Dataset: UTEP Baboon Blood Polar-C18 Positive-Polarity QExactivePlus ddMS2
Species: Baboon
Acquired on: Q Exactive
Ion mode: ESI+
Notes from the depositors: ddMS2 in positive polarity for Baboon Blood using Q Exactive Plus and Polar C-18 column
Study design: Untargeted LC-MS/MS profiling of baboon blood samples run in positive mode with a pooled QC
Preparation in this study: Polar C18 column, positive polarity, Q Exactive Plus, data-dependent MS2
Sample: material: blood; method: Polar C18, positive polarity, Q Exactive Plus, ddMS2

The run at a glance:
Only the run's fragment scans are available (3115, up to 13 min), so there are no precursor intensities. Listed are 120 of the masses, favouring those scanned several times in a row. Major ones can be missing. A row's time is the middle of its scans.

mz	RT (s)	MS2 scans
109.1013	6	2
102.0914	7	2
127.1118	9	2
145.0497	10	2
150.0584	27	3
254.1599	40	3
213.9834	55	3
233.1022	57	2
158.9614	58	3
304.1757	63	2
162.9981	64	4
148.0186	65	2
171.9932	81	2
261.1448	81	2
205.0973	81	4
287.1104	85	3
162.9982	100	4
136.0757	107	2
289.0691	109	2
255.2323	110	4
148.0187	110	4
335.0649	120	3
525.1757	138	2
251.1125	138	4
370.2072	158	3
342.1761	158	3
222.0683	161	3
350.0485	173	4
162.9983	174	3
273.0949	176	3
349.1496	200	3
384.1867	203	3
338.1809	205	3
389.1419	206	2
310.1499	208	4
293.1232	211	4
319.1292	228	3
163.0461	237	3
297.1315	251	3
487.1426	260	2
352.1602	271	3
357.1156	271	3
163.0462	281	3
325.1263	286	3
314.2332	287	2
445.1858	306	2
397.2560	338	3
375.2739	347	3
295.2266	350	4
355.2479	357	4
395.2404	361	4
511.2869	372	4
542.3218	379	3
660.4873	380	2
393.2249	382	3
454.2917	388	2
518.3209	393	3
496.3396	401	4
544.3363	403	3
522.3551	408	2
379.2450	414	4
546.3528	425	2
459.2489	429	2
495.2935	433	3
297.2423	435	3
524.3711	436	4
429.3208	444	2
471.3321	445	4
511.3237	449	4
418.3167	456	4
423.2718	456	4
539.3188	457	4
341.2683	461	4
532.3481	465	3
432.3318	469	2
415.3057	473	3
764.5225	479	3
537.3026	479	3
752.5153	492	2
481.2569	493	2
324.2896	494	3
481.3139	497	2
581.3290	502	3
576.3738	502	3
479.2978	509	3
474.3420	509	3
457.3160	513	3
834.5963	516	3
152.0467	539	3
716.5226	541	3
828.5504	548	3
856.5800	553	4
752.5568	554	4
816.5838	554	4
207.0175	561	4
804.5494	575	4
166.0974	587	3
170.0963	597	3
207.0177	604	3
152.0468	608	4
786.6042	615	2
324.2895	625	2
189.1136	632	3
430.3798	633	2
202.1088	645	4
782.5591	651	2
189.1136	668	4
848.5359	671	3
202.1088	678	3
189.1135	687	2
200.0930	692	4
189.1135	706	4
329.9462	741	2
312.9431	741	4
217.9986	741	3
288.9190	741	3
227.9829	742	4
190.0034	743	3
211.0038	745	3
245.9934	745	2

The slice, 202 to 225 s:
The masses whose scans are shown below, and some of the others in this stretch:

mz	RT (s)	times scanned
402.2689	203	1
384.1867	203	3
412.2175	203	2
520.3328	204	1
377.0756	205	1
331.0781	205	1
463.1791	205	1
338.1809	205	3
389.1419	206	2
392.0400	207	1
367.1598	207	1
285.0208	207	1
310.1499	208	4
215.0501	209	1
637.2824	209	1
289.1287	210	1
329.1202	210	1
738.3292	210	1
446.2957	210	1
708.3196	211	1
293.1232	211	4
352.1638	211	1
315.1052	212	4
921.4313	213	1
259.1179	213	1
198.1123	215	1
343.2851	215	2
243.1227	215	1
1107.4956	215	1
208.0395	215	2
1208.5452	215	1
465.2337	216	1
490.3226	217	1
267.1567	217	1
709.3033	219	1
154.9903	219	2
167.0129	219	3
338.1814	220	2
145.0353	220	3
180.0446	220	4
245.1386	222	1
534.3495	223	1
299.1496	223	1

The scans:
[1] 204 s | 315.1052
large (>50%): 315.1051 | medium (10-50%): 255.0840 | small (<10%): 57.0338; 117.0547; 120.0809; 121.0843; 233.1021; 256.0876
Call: Neutral losses: C2H4O2 to 255.0840. Small ions: 120.0809 C8H10N+, 117.0547 C5H9O3+, 57.0338 C3H5O+. Possible markers: 120.0809 (phenylalanine immonium). Ranked ion formulas (unconfirmed): C12H20NaO8+ 0.50.

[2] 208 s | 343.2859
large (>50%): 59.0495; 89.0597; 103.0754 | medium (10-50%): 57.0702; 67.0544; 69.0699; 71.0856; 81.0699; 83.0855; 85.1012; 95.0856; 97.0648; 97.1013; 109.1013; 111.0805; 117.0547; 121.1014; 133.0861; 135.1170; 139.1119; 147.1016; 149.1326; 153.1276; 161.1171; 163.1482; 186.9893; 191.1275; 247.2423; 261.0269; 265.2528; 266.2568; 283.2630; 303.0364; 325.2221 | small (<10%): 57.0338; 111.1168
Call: Fragments: 265.2528 C18H33O+, 147.1016 C7H15O3+, 103.0754 C5H11O2+, 59.0495 C3H7O+. Ion formula probably C20H39O4+.

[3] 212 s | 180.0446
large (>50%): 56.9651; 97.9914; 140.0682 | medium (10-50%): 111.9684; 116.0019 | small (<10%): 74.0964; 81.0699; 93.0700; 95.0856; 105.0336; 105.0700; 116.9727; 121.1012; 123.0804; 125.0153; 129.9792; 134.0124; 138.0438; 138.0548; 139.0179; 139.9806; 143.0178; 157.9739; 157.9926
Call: Unknown.

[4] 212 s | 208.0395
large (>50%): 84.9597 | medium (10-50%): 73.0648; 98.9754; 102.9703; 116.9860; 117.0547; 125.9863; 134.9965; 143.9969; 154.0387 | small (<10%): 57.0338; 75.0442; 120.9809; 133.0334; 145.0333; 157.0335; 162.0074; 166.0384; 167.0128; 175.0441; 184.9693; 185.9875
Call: Reads as inorganic or metal-containing ion. This scan alone may not settle the call.

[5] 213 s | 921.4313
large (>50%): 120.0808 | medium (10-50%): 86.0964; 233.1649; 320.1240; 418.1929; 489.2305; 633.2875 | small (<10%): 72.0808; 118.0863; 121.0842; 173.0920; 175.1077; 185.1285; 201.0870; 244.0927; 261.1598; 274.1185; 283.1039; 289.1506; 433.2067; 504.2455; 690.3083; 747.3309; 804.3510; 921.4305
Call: Fragment formulas: 320.1240 C15H18N3O5+, 261.1598 C15H21N2O2+, 233.1649 C14H21N2O+, 201.0870 C8H13N2O4+, 120.0808 C8H10N+, 86.0964 C5H12N+. Likely formula C40H60N10O15 ([M+H]+, ion C40H61N10O15+).

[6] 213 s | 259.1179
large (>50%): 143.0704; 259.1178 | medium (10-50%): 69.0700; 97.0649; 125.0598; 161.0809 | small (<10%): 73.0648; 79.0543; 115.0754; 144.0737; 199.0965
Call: Neutral losses: C6H10O5 to 97.0649. Fragment formulas: 161.0809 C7H13O4+, 143.0704 C7H11O3+, 125.0598 C7H9O2+, 69.0700 C5H9+. Likely formula C12H18O6 ([M+H]+, ion C12H19O6+).

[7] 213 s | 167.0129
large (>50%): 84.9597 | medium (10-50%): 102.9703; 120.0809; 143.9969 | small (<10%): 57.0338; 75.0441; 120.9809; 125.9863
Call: Reads as inorganic or metal-containing ion.

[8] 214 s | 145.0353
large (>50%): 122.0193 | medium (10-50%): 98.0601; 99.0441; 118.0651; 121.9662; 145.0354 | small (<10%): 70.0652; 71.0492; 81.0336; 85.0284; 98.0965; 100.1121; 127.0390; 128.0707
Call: Small ions: 99.0441 C5H7O2+, 85.0284 C4H5O2+, 81.0336 C5H5O+, 71.0492 C4H7O+.

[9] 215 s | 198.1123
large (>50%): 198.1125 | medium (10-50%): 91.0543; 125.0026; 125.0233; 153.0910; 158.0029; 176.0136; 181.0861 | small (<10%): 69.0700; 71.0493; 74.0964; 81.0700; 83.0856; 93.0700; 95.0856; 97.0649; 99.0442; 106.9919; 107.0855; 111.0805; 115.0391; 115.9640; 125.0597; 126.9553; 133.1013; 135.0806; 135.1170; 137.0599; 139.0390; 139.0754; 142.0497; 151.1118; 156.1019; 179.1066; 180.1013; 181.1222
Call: Neutral losses: NH3 to 181.0861, CH3NO to 153.0910, C4H8 to 142.0497, C3H9N to 139.0390. Assigned ions: 181.0861 C10H13O3+, 153.0910 C9H13O2+, 142.0497 C6H8NO3+, 139.0390 C7H7O3+, 125.0233 C6H5O3+, 91.0543 C7H7+. Ion formula probably C10H16NO3+.

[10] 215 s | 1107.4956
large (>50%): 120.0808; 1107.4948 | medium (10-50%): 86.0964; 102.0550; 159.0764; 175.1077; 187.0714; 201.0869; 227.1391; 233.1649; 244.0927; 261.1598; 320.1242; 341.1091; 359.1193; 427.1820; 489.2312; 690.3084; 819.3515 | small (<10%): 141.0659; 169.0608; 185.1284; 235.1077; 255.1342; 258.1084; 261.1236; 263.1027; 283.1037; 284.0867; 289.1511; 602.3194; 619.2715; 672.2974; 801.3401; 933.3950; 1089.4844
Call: Small ions: 159.0764 C6H11N2O3+, 141.0659 C6H9N2O2+, 120.0808 C8H10N+, 102.0550 C4H8NO2+, 86.0964 C5H12N+. Possible markers: 120.0808 (phenylalanine immonium), 86.0964 (leucine or isoleucine immonium).

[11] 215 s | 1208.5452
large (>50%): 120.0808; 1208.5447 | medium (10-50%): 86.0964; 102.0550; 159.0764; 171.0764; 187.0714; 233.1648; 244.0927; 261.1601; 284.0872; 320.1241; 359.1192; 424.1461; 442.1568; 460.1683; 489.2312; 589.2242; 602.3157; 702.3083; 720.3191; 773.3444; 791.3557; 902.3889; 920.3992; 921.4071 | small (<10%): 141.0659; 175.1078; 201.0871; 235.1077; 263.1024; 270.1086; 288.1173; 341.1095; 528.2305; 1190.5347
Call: Neutral losses: H2O to 1190.5347. Small ions: 171.0764 C7H11N2O3+, 159.0764 C6H11N2O3+, 120.0808 C8H10N+, 102.0550 C4H8NO2+, 86.0964 C5H12N+. Possible markers: 120.0808 (phenylalanine immonium), 86.0964 (leucine or isoleucine immonium).

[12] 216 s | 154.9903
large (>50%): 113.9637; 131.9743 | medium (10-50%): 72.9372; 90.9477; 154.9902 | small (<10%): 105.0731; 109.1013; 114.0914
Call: Reads as inorganic or metal-containing ion.

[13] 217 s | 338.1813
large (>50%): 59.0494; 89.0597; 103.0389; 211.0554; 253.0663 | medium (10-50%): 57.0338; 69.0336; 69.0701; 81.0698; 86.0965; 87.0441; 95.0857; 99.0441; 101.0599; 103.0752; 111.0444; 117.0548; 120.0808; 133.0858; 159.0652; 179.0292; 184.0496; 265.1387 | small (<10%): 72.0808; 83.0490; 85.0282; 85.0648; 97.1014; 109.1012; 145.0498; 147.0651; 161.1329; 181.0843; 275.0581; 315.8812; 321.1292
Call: Ion formula probably C14H28NO8+. This scan alone may not settle the call.

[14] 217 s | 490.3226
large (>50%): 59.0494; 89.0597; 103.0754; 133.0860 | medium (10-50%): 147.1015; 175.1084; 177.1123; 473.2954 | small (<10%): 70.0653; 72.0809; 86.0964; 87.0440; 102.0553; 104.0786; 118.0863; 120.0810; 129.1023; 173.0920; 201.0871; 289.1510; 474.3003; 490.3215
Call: Neutral losses: NH3 to 473.2954. Assigned product ions: 133.0860 C6H13O3+, 103.0754 C5H11O2+, 89.0597 C4H9O2+, 59.0494 C3H7O+. [M+NH4]+ of C21H44O11, probably COCCOCCOCCOCCOCCOCCOCCOCCOCCOCCO. Class: Organooxygen compounds.
Candidates for C21H44O11 [M+NH4]+, with the chance of each: COCCOCCOCCOCCOCCOCCOCCOCCOCCOCCO 71% | not listed 29%

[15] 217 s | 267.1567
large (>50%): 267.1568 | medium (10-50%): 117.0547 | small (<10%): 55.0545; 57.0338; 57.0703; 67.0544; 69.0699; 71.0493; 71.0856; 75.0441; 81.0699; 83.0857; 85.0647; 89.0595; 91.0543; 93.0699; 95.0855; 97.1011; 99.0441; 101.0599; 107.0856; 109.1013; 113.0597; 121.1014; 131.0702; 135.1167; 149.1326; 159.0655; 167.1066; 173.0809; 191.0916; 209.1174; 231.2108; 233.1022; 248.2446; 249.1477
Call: Ion formula probably C13H24NaO4+. This spectrum alone may not be enough to confirm it.
Candidates for C13H24O4 [M+Na]+, with the chance of each: Brassylic acid, O=C(O)CCCCCCCCCCCC(=O)O 23% | CC(C)C(O)C1(C)CCC(C(=O)O)C(C)(C)O1 3% | not listed 74%

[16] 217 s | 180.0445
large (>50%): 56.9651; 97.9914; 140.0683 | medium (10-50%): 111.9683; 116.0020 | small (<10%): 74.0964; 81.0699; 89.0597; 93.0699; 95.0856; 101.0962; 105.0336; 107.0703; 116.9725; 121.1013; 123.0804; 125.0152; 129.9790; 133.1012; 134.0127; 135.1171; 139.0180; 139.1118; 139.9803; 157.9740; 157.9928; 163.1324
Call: Small ions: 107.0703 C4H11O3+, 89.0597 C4H9O2+.

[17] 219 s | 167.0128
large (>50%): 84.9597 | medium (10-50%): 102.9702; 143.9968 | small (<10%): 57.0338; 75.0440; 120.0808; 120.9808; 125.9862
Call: Reads as inorganic or metal-containing ion.

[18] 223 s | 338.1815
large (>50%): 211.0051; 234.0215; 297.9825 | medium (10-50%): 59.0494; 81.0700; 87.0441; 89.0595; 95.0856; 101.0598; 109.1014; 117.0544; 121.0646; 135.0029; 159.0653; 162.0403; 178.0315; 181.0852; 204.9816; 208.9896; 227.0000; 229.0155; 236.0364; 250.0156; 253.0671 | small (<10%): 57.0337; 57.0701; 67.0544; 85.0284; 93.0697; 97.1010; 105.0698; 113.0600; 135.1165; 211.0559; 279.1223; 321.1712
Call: Ion formula probably C14H28NO8+. This scan alone may not settle the call.

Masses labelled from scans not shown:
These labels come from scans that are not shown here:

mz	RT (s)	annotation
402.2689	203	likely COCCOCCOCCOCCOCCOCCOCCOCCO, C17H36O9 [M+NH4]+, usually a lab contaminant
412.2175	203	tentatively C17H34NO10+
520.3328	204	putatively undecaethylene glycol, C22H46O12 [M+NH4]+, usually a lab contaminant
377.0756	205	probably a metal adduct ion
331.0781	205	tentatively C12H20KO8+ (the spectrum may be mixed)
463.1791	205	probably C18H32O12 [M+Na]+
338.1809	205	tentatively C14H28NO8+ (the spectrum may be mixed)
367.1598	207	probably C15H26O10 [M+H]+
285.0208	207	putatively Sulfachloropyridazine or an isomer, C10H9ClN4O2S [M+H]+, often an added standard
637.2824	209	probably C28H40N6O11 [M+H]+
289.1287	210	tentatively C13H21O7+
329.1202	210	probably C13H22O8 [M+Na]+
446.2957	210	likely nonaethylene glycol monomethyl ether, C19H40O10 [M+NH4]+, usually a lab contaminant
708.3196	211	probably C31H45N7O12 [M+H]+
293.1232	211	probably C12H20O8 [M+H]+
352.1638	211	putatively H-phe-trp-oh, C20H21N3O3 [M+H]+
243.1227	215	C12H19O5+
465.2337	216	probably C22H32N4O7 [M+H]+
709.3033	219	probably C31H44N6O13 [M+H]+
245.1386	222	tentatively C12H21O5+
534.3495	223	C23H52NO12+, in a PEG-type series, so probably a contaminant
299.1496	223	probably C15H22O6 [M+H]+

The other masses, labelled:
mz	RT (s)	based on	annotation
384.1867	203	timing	probably [M+NH4]+ of the molecule that gives 367.1598 (C15H26O10)
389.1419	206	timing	probably [M+Na]+ of the molecule that gives 367.1598 (C15H26O10)
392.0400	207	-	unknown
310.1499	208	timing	probably [M+NH4]+ of the molecule that gives 293.1232 (C12H20O8)
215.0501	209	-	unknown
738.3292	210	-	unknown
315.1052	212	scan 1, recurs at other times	unknown (perhaps background, or a peak's tail)
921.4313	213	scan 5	probably C40H60N10O15 [M+H]+
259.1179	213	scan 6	probably C12H18O6 [M+H]+
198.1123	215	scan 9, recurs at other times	tentatively C10H16NO3+ (perhaps background, or a peak's tail)
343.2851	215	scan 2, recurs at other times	tentatively C20H39O4+ (perhaps background, or a peak's tail)
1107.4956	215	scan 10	unknown
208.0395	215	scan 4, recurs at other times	probably an inorganic or metal-containing ion (perhaps background, or a peak's tail)
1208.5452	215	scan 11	unknown
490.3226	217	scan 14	likely COCCOCCOCCOCCOCCOCCOCCOCCOCCOCCO, C21H44O11 [M+NH4]+, usually a lab contaminant
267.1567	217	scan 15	tentatively C13H24NaO4+
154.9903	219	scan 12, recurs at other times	probably an inorganic or metal-containing ion (perhaps background, or a peak's tail)
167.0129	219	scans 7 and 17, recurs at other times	probably an inorganic or metal-containing ion (perhaps background, or a peak's tail)
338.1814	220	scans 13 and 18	tentatively C14H28NO8+
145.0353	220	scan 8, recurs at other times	unknown (perhaps background, or a peak's tail)
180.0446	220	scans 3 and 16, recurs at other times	unknown (perhaps background, or a peak's tail)

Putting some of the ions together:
- At 207 s, 3 masses probably come from one molecule, C15H26O10: 367.1598 [M+H]+, 389.1419 [M+Na]+ and 384.1867 [M+NH4]+.
- At 211 s, 2 masses probably come from one molecule, C12H20O8: 293.1232 [M+H]+ and 310.1499 [M+NH4]+.